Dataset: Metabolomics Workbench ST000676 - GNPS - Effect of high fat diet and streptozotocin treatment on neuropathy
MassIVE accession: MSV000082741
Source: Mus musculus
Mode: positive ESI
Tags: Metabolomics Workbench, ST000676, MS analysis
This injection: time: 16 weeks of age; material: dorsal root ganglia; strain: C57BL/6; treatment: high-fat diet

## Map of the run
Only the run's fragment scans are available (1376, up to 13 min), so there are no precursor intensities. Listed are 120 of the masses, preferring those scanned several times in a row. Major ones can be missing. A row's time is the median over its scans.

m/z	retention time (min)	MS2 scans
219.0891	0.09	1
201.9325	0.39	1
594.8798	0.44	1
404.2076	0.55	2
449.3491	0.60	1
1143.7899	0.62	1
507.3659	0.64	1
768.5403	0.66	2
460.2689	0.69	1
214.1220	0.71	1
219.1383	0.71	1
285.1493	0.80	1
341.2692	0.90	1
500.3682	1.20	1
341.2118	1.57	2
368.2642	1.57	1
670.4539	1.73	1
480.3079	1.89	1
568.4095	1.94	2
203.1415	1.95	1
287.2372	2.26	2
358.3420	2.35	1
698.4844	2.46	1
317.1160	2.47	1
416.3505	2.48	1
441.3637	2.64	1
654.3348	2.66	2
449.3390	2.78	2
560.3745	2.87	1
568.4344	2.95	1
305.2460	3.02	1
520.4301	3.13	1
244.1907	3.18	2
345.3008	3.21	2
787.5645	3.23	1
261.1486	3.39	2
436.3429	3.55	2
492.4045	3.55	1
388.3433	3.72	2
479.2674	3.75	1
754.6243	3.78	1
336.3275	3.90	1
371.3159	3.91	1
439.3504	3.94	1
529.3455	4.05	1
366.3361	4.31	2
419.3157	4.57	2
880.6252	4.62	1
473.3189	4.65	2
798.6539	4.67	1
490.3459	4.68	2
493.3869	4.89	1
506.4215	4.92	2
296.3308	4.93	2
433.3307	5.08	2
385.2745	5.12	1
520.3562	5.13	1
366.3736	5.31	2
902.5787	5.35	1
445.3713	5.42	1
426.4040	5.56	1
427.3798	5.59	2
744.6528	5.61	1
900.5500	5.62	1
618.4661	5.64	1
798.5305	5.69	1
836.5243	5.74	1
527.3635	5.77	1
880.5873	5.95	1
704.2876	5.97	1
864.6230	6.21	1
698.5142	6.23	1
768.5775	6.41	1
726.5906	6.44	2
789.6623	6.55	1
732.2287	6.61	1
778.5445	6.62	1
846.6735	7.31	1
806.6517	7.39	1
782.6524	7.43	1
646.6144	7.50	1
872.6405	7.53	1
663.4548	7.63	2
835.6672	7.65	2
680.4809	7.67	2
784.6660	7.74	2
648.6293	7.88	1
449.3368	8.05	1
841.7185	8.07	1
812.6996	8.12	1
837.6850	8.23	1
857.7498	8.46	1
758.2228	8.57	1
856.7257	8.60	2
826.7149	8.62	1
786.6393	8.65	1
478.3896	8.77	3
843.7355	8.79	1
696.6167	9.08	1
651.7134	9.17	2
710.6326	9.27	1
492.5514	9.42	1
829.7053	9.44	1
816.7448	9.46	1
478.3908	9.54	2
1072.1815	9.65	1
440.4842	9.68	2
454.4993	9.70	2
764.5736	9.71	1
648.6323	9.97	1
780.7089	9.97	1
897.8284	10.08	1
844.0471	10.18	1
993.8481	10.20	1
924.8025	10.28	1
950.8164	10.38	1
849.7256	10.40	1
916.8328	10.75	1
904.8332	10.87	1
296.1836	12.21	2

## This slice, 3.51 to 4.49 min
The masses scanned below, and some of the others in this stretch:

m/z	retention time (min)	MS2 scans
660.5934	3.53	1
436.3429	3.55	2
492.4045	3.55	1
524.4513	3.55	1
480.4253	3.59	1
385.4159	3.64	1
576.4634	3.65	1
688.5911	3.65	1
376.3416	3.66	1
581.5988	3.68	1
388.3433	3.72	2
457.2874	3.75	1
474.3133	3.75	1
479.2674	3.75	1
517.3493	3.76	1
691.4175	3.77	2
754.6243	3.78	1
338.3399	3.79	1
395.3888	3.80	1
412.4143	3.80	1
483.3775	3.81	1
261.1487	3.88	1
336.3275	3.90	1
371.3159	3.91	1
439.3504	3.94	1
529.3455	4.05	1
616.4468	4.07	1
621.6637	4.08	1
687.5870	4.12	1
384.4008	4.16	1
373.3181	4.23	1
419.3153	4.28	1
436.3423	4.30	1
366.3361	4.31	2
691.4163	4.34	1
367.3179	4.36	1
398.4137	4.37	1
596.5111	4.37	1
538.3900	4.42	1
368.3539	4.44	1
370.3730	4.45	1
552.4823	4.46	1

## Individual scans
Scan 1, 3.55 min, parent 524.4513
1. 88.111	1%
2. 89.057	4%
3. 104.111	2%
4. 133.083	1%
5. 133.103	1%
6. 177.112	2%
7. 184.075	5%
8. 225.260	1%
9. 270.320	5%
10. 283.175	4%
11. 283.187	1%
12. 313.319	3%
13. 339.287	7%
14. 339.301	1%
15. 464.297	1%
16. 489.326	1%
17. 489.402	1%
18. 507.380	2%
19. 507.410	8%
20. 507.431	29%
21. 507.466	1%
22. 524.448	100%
Best ion formula, uncertain: C28H62NO7+. A better scan would help confirm this.

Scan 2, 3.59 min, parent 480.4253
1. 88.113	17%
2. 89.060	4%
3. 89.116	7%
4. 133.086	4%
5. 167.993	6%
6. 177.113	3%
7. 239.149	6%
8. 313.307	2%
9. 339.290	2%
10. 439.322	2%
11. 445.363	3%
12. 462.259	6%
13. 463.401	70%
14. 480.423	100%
Best ion formula, uncertain: C26H58NO6+. Estimated probability 0.89.
Peaks:
- 239.149 C10H23O6+
- 463.401 C26H55O6+ (NH3 lost)
- 480.423 precursor

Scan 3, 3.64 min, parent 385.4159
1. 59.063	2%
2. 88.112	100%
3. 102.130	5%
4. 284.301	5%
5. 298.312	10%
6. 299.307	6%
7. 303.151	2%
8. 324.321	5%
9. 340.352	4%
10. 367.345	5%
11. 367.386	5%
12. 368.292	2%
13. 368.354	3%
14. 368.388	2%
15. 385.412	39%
Fragments with one fitting formula: 88.112 C5H14N+. Formula candidates: C24H53N2O+, score 0.47. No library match.

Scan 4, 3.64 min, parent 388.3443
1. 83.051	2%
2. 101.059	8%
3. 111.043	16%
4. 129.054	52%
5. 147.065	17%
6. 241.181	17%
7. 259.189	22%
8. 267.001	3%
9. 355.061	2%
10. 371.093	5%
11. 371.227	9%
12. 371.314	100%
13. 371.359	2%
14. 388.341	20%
Likely Di(2-ethylhexyl) adipate, CCCCC(CC)COC(=O)CCCCC(=O)OCC(CC)CCCC (C22H42O4, [M+NH4]+). Estimated probability 0.85. Class: Fatty Acyls.
Peaks:
- 101.059 C5H9O2+
- 111.043 C6H7O2+
- 129.054 C6H9O3+
- 147.065 C6H11O4+
- 259.189 C14H27O4+
- 371.314 C22H43O4+ (NH3 lost)
- 388.341 precursor
Possible structures for C22H42O4 [M+NH4]+ (probability):
- Di(2-ethylhexyl) adipate, CCCCC(CC)COC(=O)CCCCC(=O)OCC(CC)CCCC (85%)
- Dioctyl adipate, CCCCCCCCOC(=O)CCCCC(=O)OCCCCCCCC (7%)
- other (8%)

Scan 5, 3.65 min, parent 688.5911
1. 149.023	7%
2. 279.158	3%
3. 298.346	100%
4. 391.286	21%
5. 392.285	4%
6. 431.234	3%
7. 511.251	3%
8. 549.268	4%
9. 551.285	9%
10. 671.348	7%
Formula candidates: C43H78NO5+, score 0.35. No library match.

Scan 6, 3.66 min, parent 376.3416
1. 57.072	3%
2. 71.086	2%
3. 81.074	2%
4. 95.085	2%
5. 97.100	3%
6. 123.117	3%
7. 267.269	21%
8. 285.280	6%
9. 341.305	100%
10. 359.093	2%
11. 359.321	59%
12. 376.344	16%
Likely formula C21H42O4 ([M+NH4]+, ion C21H46NO4+). Estimated probability 1.00. Class: Glycerolipids.
Peaks:
- 267.269 C18H35O+
- 285.280 C18H37O2+ (C3H9NO2 lost)
- 341.305 C21H41O3+ (H2O + NH3 lost)
- 376.344 precursor

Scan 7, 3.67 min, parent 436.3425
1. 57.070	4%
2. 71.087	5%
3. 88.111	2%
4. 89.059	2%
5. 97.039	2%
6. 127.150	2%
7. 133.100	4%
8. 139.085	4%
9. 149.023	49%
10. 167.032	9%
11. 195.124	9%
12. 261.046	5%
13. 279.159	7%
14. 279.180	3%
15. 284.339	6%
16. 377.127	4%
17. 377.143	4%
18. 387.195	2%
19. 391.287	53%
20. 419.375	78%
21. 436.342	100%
Ion formula C26H46NO4+; adduct and structure open. A better scan would help confirm this.

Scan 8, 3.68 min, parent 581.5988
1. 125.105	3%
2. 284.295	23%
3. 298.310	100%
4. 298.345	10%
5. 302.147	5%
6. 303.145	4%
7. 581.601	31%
Formula candidates: C37H77N2O2+, score 0.42. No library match.

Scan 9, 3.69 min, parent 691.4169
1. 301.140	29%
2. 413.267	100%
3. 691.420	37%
Best ion formula, uncertain: C40H60NaO8+. A better scan would help confirm this. Estimated probability 0.83.
Peaks:
- 301.140 C16H22NaO4+
- 691.420 precursor

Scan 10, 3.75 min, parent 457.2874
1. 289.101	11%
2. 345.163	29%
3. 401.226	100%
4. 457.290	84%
Likely formula C28H41O3P ([M+H]+, ion C28H42O3P+). Estimated probability 0.71.
Peaks:
- 289.101 C16H18O3P+
- 345.163 C20H26O3P+
- 401.226 C24H34O3P+ (C4H8 lost)
- 457.290 precursor
Possible structures for C28H41O3P [M+H]+ (probability):
- CC(C)(C)c1cc(C(C)(C)C)c2op(O)oc3c(C(C)(C)C)cc(C(C)(C)C)cc3c2c1 (27%)
- other (73%)

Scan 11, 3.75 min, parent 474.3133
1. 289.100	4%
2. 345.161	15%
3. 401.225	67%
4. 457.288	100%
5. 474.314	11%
Elutes with scan 10, and the two masses fit one molecule, C28H41O3P, as [M+H]+ there and [M+NH4]+ here. The ion is then C28H45NO3P+.
Peaks:
- 289.100 C16H18O3P+
- 345.161 C20H26O3P+
- 401.225 C24H34O3P+ (C4H11N lost)
- 457.288 C28H42O3P+ (NH3 lost)
- 474.314 precursor

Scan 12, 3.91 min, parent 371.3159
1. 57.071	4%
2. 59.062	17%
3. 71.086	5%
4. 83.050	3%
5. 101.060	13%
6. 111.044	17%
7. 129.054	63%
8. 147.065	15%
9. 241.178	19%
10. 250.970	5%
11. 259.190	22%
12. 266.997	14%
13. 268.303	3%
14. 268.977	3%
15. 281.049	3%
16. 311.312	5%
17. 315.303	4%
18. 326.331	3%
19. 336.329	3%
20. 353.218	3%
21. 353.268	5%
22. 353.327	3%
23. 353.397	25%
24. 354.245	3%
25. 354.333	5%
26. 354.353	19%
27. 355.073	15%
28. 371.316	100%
Ion formula C22H43O4+; adduct and structure open. Estimated probability 0.98.
Peaks:
- 71.086 C5H11+
- 83.050 C5H7O+
- 101.060 C5H9O2+
- 111.044 C6H7O2+
- 129.054 C6H9O3+
- 147.065 C6H11O4+
- 241.178 C14H25O3+
- 259.190 C14H27O4+
- 371.316 precursor

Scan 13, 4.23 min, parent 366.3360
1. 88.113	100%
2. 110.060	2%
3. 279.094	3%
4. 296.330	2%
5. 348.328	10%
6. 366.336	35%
Ion formula C23H44NO2+; adduct and structure open. Estimated probability 0.99.
Peaks:
- 88.113 C5H14N+
- 348.328 C23H42NO+ (H2O lost)
- 366.336 precursor
Possible structures for C23H43NO2 [M+H]+ (probability):
- N-pentyl-11-[(2S,3R)-3-pentyloxiran-2-yl]undec-9-enamide, CCCCCNC(=O)CCCCCCCC=CCC1OC1CCCCC (23%)
- other (77%)

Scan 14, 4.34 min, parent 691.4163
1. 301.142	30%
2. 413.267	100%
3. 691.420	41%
Best ion formula, uncertain: C40H60NaO8+. A better scan would help confirm this. Estimated probability 0.77.

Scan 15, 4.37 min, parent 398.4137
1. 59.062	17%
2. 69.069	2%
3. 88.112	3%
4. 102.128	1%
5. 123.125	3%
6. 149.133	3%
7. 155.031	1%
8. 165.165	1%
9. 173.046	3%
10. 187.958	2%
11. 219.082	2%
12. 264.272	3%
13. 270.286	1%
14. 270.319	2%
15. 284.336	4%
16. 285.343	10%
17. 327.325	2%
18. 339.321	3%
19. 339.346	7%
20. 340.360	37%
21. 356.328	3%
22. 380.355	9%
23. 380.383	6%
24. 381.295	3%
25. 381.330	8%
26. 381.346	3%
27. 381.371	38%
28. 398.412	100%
Fragments with one fitting formula: 149.133 C11H17+, 88.112 C5H14N+. Formula: undetermined. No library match.

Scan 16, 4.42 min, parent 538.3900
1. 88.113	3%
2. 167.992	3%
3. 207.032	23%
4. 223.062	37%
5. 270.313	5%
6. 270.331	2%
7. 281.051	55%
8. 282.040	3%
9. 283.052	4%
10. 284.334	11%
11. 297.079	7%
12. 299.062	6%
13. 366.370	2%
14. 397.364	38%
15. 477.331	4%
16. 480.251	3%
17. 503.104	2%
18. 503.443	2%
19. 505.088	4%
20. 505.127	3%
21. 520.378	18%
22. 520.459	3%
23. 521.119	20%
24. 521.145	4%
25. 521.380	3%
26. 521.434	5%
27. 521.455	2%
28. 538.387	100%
Lipid: LPE 22:0 (C27H56NO7P, [M+H]+). The spectrum gives chain length, not branching or attachment site.
Peaks:
- 270.313 C18H40N+
- 366.370 C24H48NO+
- 477.331 C25H50O6P+ (C2H7NO lost)
- 520.378 C27H55NO6P+ (H2O lost)
- 538.387 precursor

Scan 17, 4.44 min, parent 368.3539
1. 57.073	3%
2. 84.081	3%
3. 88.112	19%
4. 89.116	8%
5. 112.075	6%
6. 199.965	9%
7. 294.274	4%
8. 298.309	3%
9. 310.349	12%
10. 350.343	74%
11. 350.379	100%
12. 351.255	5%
Likely formula C23H45NO2 ([M+H]+, ion C23H46NO2+). Estimated probability 0.87.
Peaks:
- 88.112 C5H14N+
- 112.075 C6H10NO+
- 310.349 C21H44N+ (C2H2O2 lost)
- 350.343 C23H44NO+ (H2O lost)
Possible structures for C23H45NO2 [M+H]+ (probability):
- CCCCCCC(O)CCCCCCCCCCC(=O)N1CCCCC1 (in silico) (6%)
- CCCCCCCCCCCCCCCC(O)CC(=O)N1CCCCC1 (in silico) (3%)
- other (91%)

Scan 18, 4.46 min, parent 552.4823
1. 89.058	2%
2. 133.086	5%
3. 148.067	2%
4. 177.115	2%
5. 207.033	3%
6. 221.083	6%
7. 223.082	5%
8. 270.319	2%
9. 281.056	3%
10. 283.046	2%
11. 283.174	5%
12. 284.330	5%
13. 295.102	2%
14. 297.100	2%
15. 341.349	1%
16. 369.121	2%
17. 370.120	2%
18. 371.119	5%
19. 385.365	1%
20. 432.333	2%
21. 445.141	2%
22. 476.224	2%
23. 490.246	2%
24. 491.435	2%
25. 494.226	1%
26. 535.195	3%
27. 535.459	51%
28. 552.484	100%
Likely formula C30H62O7 ([M+NH4]+, ion C30H66NO7+). A better scan would help confirm this. Estimated probability 0.85.
Peaks:
- 283.174 C12H27O7+
- 284.330 C19H42N+
- 535.459 C30H63O7+ (NH3 lost)
- 552.484 precursor
Possible structures for C30H62O7 [M+NH4]+ (probability):
- CCCCCCCCCCCCCCCCCCOCCOCCOCCOCCOCCOCCO (39%)
- other (61%)

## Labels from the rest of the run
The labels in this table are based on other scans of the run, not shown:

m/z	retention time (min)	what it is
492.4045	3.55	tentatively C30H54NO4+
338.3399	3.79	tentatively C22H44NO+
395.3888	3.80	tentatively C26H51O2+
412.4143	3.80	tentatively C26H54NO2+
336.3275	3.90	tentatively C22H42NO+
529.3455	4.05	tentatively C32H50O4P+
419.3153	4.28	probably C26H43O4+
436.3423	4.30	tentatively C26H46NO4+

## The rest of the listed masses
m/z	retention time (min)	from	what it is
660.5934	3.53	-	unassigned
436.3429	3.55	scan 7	probably C26H46NO4+
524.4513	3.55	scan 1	tentatively C28H62NO7+, in a PEG-type series, so probably a contaminant
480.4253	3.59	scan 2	tentatively C26H58NO6+, in a PEG-type series, so probably a contaminant
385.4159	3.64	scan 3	unassigned
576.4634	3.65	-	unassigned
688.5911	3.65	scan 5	unassigned
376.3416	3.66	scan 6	probably C21H42O4 [M+NH4]+
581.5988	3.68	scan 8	unassigned
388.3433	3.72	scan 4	likely Di(2-ethylhexyl) adipate, C22H42O4 [M+NH4]+, usually a lab contaminant
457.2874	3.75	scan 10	probably C28H41O3P [M+H]+
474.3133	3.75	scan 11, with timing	probably [M+NH4]+ of the molecule that gives 457.2874 (C28H41O3P)
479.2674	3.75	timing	probably [M+Na]+ of the molecule that gives 457.2874 (C28H41O3P)
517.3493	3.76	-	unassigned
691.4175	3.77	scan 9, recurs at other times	tentatively C40H60NaO8+ (perhaps background, or a peak's tail)
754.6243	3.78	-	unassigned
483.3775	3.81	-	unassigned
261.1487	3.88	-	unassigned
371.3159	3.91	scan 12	C22H43O4+
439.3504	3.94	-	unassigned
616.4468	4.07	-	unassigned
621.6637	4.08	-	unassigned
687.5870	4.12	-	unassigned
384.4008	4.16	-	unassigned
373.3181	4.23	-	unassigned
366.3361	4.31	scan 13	C23H44NO2+
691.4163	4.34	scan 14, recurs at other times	tentatively C40H60NaO8+ (perhaps background, or a peak's tail)
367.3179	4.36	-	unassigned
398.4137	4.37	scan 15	unassigned
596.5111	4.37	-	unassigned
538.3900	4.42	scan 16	LPE 22:0, C27H56NO7P [M+H]+
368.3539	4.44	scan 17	probably C23H45NO2 [M+H]+
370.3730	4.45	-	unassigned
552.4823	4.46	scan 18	probably C30H62O7 [M+NH4]+

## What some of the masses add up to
- At 3.75 min, 3 masses probably come from one molecule, C28H41O3P: 457.2874 [M+H]+, 479.2674 [M+Na]+ and 474.3133 [M+NH4]+.